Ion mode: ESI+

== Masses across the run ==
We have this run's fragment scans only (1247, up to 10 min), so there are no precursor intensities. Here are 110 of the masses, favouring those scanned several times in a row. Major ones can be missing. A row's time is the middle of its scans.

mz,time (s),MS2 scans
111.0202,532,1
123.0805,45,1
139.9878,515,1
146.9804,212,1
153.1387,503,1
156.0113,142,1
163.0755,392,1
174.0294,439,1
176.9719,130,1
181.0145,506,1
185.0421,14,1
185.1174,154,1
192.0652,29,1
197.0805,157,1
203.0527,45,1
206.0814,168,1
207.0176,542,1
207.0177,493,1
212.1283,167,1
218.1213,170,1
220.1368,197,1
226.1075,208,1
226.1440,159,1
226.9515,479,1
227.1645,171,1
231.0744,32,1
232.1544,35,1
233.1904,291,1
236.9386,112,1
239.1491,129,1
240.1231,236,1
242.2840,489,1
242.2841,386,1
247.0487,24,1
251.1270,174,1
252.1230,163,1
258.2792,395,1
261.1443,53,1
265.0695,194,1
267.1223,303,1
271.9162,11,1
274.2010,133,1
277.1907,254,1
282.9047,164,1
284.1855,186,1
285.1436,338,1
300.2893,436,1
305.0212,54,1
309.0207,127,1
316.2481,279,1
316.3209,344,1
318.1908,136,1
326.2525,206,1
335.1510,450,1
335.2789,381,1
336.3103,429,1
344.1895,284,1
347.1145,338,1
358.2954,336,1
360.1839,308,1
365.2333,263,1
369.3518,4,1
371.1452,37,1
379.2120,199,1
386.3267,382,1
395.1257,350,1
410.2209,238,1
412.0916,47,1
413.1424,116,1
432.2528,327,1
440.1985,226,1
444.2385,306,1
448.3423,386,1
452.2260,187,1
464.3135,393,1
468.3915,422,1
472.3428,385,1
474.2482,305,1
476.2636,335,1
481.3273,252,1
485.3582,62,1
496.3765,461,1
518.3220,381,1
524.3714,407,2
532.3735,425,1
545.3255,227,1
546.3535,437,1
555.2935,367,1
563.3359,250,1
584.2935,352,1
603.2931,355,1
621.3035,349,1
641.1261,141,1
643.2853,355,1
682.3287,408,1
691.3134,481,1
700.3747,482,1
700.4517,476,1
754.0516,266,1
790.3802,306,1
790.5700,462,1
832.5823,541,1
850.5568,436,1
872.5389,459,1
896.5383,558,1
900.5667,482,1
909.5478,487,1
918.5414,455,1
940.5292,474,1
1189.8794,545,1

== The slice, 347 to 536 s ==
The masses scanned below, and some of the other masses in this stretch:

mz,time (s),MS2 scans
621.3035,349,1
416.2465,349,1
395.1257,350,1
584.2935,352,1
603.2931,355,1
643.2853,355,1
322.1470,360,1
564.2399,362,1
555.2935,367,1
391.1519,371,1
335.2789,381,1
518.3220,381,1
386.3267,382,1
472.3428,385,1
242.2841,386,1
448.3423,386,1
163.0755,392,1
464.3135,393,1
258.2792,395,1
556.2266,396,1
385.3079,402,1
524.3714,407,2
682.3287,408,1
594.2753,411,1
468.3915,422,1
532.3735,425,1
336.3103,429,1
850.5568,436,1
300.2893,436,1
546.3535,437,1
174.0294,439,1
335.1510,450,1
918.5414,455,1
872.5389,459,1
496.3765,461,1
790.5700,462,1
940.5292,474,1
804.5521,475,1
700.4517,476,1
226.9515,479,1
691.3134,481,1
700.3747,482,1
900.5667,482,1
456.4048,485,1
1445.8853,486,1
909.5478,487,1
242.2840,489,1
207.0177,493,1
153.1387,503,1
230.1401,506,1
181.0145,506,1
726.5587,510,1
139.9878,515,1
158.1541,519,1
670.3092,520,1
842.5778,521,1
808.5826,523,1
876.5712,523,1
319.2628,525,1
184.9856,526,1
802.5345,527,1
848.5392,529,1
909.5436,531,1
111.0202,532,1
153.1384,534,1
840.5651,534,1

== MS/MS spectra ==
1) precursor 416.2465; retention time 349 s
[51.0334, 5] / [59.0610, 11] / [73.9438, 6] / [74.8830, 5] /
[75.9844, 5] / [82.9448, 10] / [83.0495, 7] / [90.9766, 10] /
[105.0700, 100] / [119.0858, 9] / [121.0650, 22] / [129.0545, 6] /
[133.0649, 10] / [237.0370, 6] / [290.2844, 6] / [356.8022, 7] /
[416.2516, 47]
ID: Fragments with one fitting formula: 129.0545 C6H9O3+, 121.0650 C8H9O+, 119.0858 C9H11+, 105.0700 C8H9+, 83.0495 C5H7O+, 59.0610 C2H7N2+. Formula candidates: C21H38NO5S+ 0.33; C24H35ClN3O+ 0.11. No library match.

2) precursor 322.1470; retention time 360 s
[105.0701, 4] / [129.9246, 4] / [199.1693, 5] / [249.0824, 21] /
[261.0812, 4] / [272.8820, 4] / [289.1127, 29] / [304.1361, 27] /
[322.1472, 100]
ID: Formula only (level 4): C17H23NO3S, [M+H]+.
Assigned peaks:
322.1472 = C17H24NO3S+ precursor
304.1361 = C17H22NO2S+ (H2O lost)
289.1127 = C16H19NO2S+•
261.0812 = C14H15NO2S+•
249.0824 = C13H15NO2S+•
105.0701 = C8H9+

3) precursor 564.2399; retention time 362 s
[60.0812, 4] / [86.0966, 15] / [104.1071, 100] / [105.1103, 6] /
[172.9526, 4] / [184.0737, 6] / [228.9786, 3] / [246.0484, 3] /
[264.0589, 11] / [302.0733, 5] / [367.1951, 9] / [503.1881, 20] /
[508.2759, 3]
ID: Fragments with one fitting formula: 104.1071 C5H14NO+, 86.0966 C5H12N+. No formula scored well. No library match.

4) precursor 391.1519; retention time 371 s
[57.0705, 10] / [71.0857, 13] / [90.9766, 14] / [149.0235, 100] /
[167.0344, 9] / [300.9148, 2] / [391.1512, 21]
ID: Ion formula C22H24NaO5+; adduct and structure open. Another ion of the same compound would help confirm this. Estimated probability 0.93.
Assigned peaks:
391.1512 = C22H24NaO5+ precursor
167.0344 = C8H7O4+
149.0235 = C8H5O3+
71.0857 = C5H11+
57.0705 = C4H9+

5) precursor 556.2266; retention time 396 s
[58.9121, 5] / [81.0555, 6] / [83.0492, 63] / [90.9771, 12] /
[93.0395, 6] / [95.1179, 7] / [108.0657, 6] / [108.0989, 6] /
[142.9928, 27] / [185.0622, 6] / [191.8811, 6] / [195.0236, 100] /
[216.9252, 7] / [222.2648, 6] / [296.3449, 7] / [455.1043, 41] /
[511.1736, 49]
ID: Fragments with one fitting formula: 108.0657 C3H10NO3+, 83.0492 C5H7O+. No formula scored well. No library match.

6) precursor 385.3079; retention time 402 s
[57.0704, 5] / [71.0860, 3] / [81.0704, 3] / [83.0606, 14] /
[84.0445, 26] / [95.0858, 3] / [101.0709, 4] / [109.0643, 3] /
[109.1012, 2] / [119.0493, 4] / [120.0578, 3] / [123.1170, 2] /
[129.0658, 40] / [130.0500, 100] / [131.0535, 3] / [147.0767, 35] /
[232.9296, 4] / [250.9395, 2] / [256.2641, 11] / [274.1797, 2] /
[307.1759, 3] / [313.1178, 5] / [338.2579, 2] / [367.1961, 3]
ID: [M+H]+ of Gln-C16:0 (C21H40N2O4); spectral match. CCCCCCCCCCCCCCCC(=O)NC(CCC(N)=O)C(=O)O Branching and double-bond position are not determined by this spectrum.
Assigned peaks:
256.2641 = C16H34NO+
147.0767 = C5H11N2O3+
130.0500 = C5H8NO3+
129.0658 = C5H9N2O2+
123.1170 = C9H15+
109.1012 = C8H13+
101.0709 = C4H9N2O+
95.0858 = C7H11+
84.0445 = C4H6NO+
83.0606 = C4H7N2+
81.0704 = C6H9+

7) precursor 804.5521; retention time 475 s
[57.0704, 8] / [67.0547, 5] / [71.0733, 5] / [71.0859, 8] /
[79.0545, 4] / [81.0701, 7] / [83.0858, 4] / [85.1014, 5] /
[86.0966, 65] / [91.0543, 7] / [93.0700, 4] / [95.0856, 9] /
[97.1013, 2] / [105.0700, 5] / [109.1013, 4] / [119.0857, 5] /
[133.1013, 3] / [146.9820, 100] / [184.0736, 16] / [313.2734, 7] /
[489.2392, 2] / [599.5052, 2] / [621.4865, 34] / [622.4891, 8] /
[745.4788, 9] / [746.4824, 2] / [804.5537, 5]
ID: Ion formula C44H80NNaO8P+; adduct and structure open. Estimated probability 1.00. Class: Glycerophospholipids.
Assigned peaks:
804.5537 = C44H80NNaO8P+ precursor
745.4788 = C41H71NaO8P+ (C3H9N lost)
313.2734 = C19H37O3+
146.9820 = C2H5NaO4P+
119.0857 = C9H11+
105.0700 = C8H9+
95.0856 = C7H11+
93.0700 = C7H9+
91.0543 = C7H7+
86.0966 = C5H12N+
85.1014 = C6H13+
81.0701 = C6H9+
71.0859 = C5H11+
67.0547 = C5H7+
57.0704 = C4H9+

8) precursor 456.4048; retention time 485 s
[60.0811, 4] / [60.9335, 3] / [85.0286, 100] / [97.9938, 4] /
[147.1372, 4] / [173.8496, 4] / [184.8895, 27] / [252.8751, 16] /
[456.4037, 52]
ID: Ion formula C27H54NO4+; adduct and structure open. Estimated probability 0.98. Class: Fatty Acyls.
Assigned peaks:
456.4037 = C27H54NO4+ precursor
147.1372 = C8H19O2+
85.0286 = C4H5O2+
60.0811 = C3H10N+

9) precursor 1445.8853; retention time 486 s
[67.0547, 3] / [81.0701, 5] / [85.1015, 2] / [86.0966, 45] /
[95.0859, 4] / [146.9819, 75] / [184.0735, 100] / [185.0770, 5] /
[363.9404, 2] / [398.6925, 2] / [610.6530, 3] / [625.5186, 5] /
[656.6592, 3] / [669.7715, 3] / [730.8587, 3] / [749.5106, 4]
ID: Fragments with one fitting formula: 86.0966 C5H12N+, 81.0701 C6H9+. No formula scored well. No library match.

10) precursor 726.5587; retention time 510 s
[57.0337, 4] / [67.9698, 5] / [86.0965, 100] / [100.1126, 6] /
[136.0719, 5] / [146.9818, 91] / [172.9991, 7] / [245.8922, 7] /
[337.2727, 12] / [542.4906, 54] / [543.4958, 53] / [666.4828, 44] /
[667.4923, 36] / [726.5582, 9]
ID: Fragments with one fitting formula: 100.1126 C6H14N+, 86.0965 C5H12N+. No formula scored well. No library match.

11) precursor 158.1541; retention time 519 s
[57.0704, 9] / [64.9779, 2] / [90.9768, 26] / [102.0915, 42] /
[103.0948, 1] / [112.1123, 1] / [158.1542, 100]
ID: Ion C9H20NO+, likely [M+H]+ of C9H19NO; structure open. Estimated probability 0.89.
Assigned peaks:
158.1542 = C9H20NO+ precursor
102.0915 = C5H12NO+ (C4H8 lost)
57.0704 = C4H9+

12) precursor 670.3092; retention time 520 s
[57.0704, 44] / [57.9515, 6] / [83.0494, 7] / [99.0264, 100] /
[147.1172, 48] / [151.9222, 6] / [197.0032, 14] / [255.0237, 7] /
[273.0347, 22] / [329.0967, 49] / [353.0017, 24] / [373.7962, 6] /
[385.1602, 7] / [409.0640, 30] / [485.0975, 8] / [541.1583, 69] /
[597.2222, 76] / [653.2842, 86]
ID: Losses from the precursor: NH3 to 653.2842. Fragments with one fitting formula: 147.1172 C11H15+, 83.0494 C5H7O+, 57.0704 C4H9+. No formula scored well. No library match.

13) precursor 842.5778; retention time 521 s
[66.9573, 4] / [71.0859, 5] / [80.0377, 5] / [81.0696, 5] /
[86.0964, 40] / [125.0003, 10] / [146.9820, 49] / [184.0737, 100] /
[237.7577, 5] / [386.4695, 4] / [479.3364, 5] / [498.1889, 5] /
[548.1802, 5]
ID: Fragments with one fitting formula: 86.0964 C5H12N+, 81.0696 C6H9+, 71.0859 C5H11+. No formula scored well. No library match.

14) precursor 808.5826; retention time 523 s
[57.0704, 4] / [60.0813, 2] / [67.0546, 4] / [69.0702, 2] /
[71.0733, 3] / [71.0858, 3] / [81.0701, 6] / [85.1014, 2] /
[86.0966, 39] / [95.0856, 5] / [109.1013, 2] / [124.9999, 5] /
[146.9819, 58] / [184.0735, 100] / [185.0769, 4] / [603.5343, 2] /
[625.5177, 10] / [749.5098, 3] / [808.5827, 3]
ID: Best ion formula, uncertain: C44H84NNaO8P+. Estimated probability 0.52.
Assigned peaks:
808.5827 = C44H84NNaO8P+ precursor
146.9819 = C2H5NaO4P+
95.0856 = C7H11+
86.0966 = C5H12N+
81.0701 = C6H9+

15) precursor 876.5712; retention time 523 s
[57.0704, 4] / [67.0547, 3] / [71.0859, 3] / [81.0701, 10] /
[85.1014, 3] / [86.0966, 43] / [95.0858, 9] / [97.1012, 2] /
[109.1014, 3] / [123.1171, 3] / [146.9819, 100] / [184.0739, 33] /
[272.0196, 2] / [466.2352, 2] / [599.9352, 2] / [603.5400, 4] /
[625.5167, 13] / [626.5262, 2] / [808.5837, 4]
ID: Fragments with one fitting formula: 95.0858 C7H11+, 86.0966 C5H12N+, 81.0701 C6H9+. No formula scored well. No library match.

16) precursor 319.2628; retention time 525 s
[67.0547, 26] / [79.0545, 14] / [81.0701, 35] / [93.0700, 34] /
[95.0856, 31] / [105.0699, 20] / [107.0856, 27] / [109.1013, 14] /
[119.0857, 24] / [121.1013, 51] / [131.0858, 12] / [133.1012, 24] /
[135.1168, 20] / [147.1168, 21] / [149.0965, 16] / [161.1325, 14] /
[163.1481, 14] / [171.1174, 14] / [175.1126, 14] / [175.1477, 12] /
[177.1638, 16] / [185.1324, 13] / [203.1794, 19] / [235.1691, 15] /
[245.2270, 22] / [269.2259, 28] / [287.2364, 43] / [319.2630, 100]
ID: Tentatively the lipid FA 20:3;O methyl ester (C21H36O3, [M+H-H2O]+). Estimated probability 0.74.
Assigned peaks:
319.2630 = C21H35O2+ precursor
287.2364 = C20H31O+ (CH4O lost)
269.2259 = C20H29+
245.2270 = C18H29+ (C3H6O2 lost)
235.1691 = C15H23O2+ (C6H12 lost)
203.1794 = C15H23+
177.1638 = C13H21+
175.1477 = C13H19+
175.1126 = C12H15O+
171.1174 = C13H15+
163.1481 = C12H19+
161.1325 = C12H17+
149.0965 = C10H13O+
147.1168 = C11H15+
135.1168 = C10H15+
133.1012 = C10H13+
131.0858 = C10H11+
121.1013 = C9H13+
119.0857 = C9H11+
109.1013 = C8H13+
107.0856 = C8H11+
105.0699 = C8H9+
95.0856 = C7H11+
93.0700 = C7H9+
81.0701 = C6H9+
79.0545 = C6H7+
67.0547 = C5H7+

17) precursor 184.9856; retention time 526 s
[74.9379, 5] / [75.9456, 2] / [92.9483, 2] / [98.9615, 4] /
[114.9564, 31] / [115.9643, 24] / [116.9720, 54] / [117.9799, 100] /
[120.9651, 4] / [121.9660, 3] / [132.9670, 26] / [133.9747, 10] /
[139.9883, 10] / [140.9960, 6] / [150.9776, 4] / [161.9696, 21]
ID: Likely inorganic or metal-containing ion. Estimated probability 0.80.

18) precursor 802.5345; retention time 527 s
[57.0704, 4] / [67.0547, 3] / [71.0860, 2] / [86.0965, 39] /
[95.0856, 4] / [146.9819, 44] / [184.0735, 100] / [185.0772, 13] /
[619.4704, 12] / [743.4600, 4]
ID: Best ion formula, uncertain: C44H78NNaO8P+. Estimated probability 0.87. Class: Glycerophospholipids.
Assigned peaks:
743.4600 = C41H69NaO8P+ (C3H9N lost)
146.9819 = C2H5NaO4P+
95.0856 = C7H11+
86.0965 = C5H12N+

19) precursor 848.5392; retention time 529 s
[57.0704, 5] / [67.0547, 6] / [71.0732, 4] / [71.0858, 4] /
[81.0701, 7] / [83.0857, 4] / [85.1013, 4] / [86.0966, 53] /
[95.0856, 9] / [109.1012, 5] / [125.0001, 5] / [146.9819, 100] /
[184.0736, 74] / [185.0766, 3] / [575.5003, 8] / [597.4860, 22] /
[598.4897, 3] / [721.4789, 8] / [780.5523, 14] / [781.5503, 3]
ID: Best ion formula, uncertain: C45H80NNaO10P+. Another ion of the same compound would help confirm this. Estimated probability 0.72.
Assigned peaks:
575.5003 = C35H68NaO4+
146.9819 = C2H5NaO4P+
109.1012 = C8H13+
95.0856 = C7H11+
86.0966 = C5H12N+
83.0857 = C6H11+
81.0701 = C6H9+
71.0858 = C5H11+
67.0547 = C5H7+
57.0704 = C4H9+

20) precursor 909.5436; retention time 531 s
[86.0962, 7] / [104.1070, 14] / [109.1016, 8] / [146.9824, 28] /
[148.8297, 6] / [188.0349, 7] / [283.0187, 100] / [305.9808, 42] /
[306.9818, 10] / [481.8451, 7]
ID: Fragments with one fitting formula: 109.1016 C8H13+, 104.1070 C5H14NO+, 86.0962 C5H12N+. No formula scored well. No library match.

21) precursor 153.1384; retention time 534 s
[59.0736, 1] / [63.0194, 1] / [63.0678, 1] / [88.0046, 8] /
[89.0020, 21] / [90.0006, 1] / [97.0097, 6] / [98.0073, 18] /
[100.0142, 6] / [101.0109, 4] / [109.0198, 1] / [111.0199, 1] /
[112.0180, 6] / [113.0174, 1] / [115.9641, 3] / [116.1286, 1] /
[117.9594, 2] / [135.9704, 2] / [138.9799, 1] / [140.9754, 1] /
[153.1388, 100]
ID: Best ion formula, uncertain: C9H17N2+. A better scan would help confirm this.

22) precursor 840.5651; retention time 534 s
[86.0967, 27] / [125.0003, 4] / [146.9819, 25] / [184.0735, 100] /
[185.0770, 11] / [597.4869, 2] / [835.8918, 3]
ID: Best ion formula, uncertain: C46H81NO10P+. The selected precursor is its M+2 isotope peak. Estimated probability 0.76.

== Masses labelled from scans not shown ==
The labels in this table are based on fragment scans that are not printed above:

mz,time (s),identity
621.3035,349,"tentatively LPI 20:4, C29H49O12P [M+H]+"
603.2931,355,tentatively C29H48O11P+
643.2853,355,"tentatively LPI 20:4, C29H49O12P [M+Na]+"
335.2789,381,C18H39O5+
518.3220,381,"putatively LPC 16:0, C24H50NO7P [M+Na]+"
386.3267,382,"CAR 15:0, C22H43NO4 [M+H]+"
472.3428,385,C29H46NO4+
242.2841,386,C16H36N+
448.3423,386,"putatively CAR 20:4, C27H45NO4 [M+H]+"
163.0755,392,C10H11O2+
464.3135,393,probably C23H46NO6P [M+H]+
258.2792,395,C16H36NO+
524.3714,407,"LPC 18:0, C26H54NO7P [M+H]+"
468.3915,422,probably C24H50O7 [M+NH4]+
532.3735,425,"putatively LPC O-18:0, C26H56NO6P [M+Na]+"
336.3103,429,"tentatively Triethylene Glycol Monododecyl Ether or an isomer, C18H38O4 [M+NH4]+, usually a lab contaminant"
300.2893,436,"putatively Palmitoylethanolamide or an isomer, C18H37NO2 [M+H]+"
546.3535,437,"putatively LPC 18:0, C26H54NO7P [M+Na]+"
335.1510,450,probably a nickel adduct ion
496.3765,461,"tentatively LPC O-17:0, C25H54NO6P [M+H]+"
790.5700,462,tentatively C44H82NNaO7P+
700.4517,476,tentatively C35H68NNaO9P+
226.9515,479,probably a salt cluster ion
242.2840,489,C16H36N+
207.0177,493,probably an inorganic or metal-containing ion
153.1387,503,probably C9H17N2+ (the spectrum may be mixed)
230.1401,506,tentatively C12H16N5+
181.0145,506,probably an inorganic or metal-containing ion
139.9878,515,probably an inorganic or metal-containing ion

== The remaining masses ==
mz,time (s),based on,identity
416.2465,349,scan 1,unknown
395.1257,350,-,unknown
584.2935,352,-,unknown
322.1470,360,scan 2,probably C17H23NO3S [M+H]+
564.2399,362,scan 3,unknown
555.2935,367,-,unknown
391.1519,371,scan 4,probably C22H24NaO5+
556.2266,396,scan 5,unknown
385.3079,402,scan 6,"putatively Gln-C16:0 or an isomer, C21H40N2O4 [M+H]+"
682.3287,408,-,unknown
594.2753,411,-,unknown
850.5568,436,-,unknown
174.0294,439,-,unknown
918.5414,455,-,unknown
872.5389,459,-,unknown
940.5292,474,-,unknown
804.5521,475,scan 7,C44H80NNaO8P+
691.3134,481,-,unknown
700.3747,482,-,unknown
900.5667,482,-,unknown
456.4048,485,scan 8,C27H54NO4+
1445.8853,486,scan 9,unknown
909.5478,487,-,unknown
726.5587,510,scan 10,unknown
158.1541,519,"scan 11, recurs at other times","probably C9H19NO [M+H]+ (perhaps background, or a peak's tail)"
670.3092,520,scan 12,unknown
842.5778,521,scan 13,unknown
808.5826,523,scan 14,tentatively C44H84NNaO8P+
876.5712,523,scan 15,unknown
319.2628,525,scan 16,"tentatively FA 20:3;O methyl ester, C21H36O3 [M+H-H2O]+"
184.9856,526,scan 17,probably an inorganic or metal-containing ion
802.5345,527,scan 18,tentatively C44H78NNaO8P+
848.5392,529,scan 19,tentatively C45H80NNaO10P+
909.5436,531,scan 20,unknown
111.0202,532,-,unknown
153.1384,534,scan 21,tentatively C9H17N2+
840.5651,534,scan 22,perhaps an isotope peak of C46H81NO10P+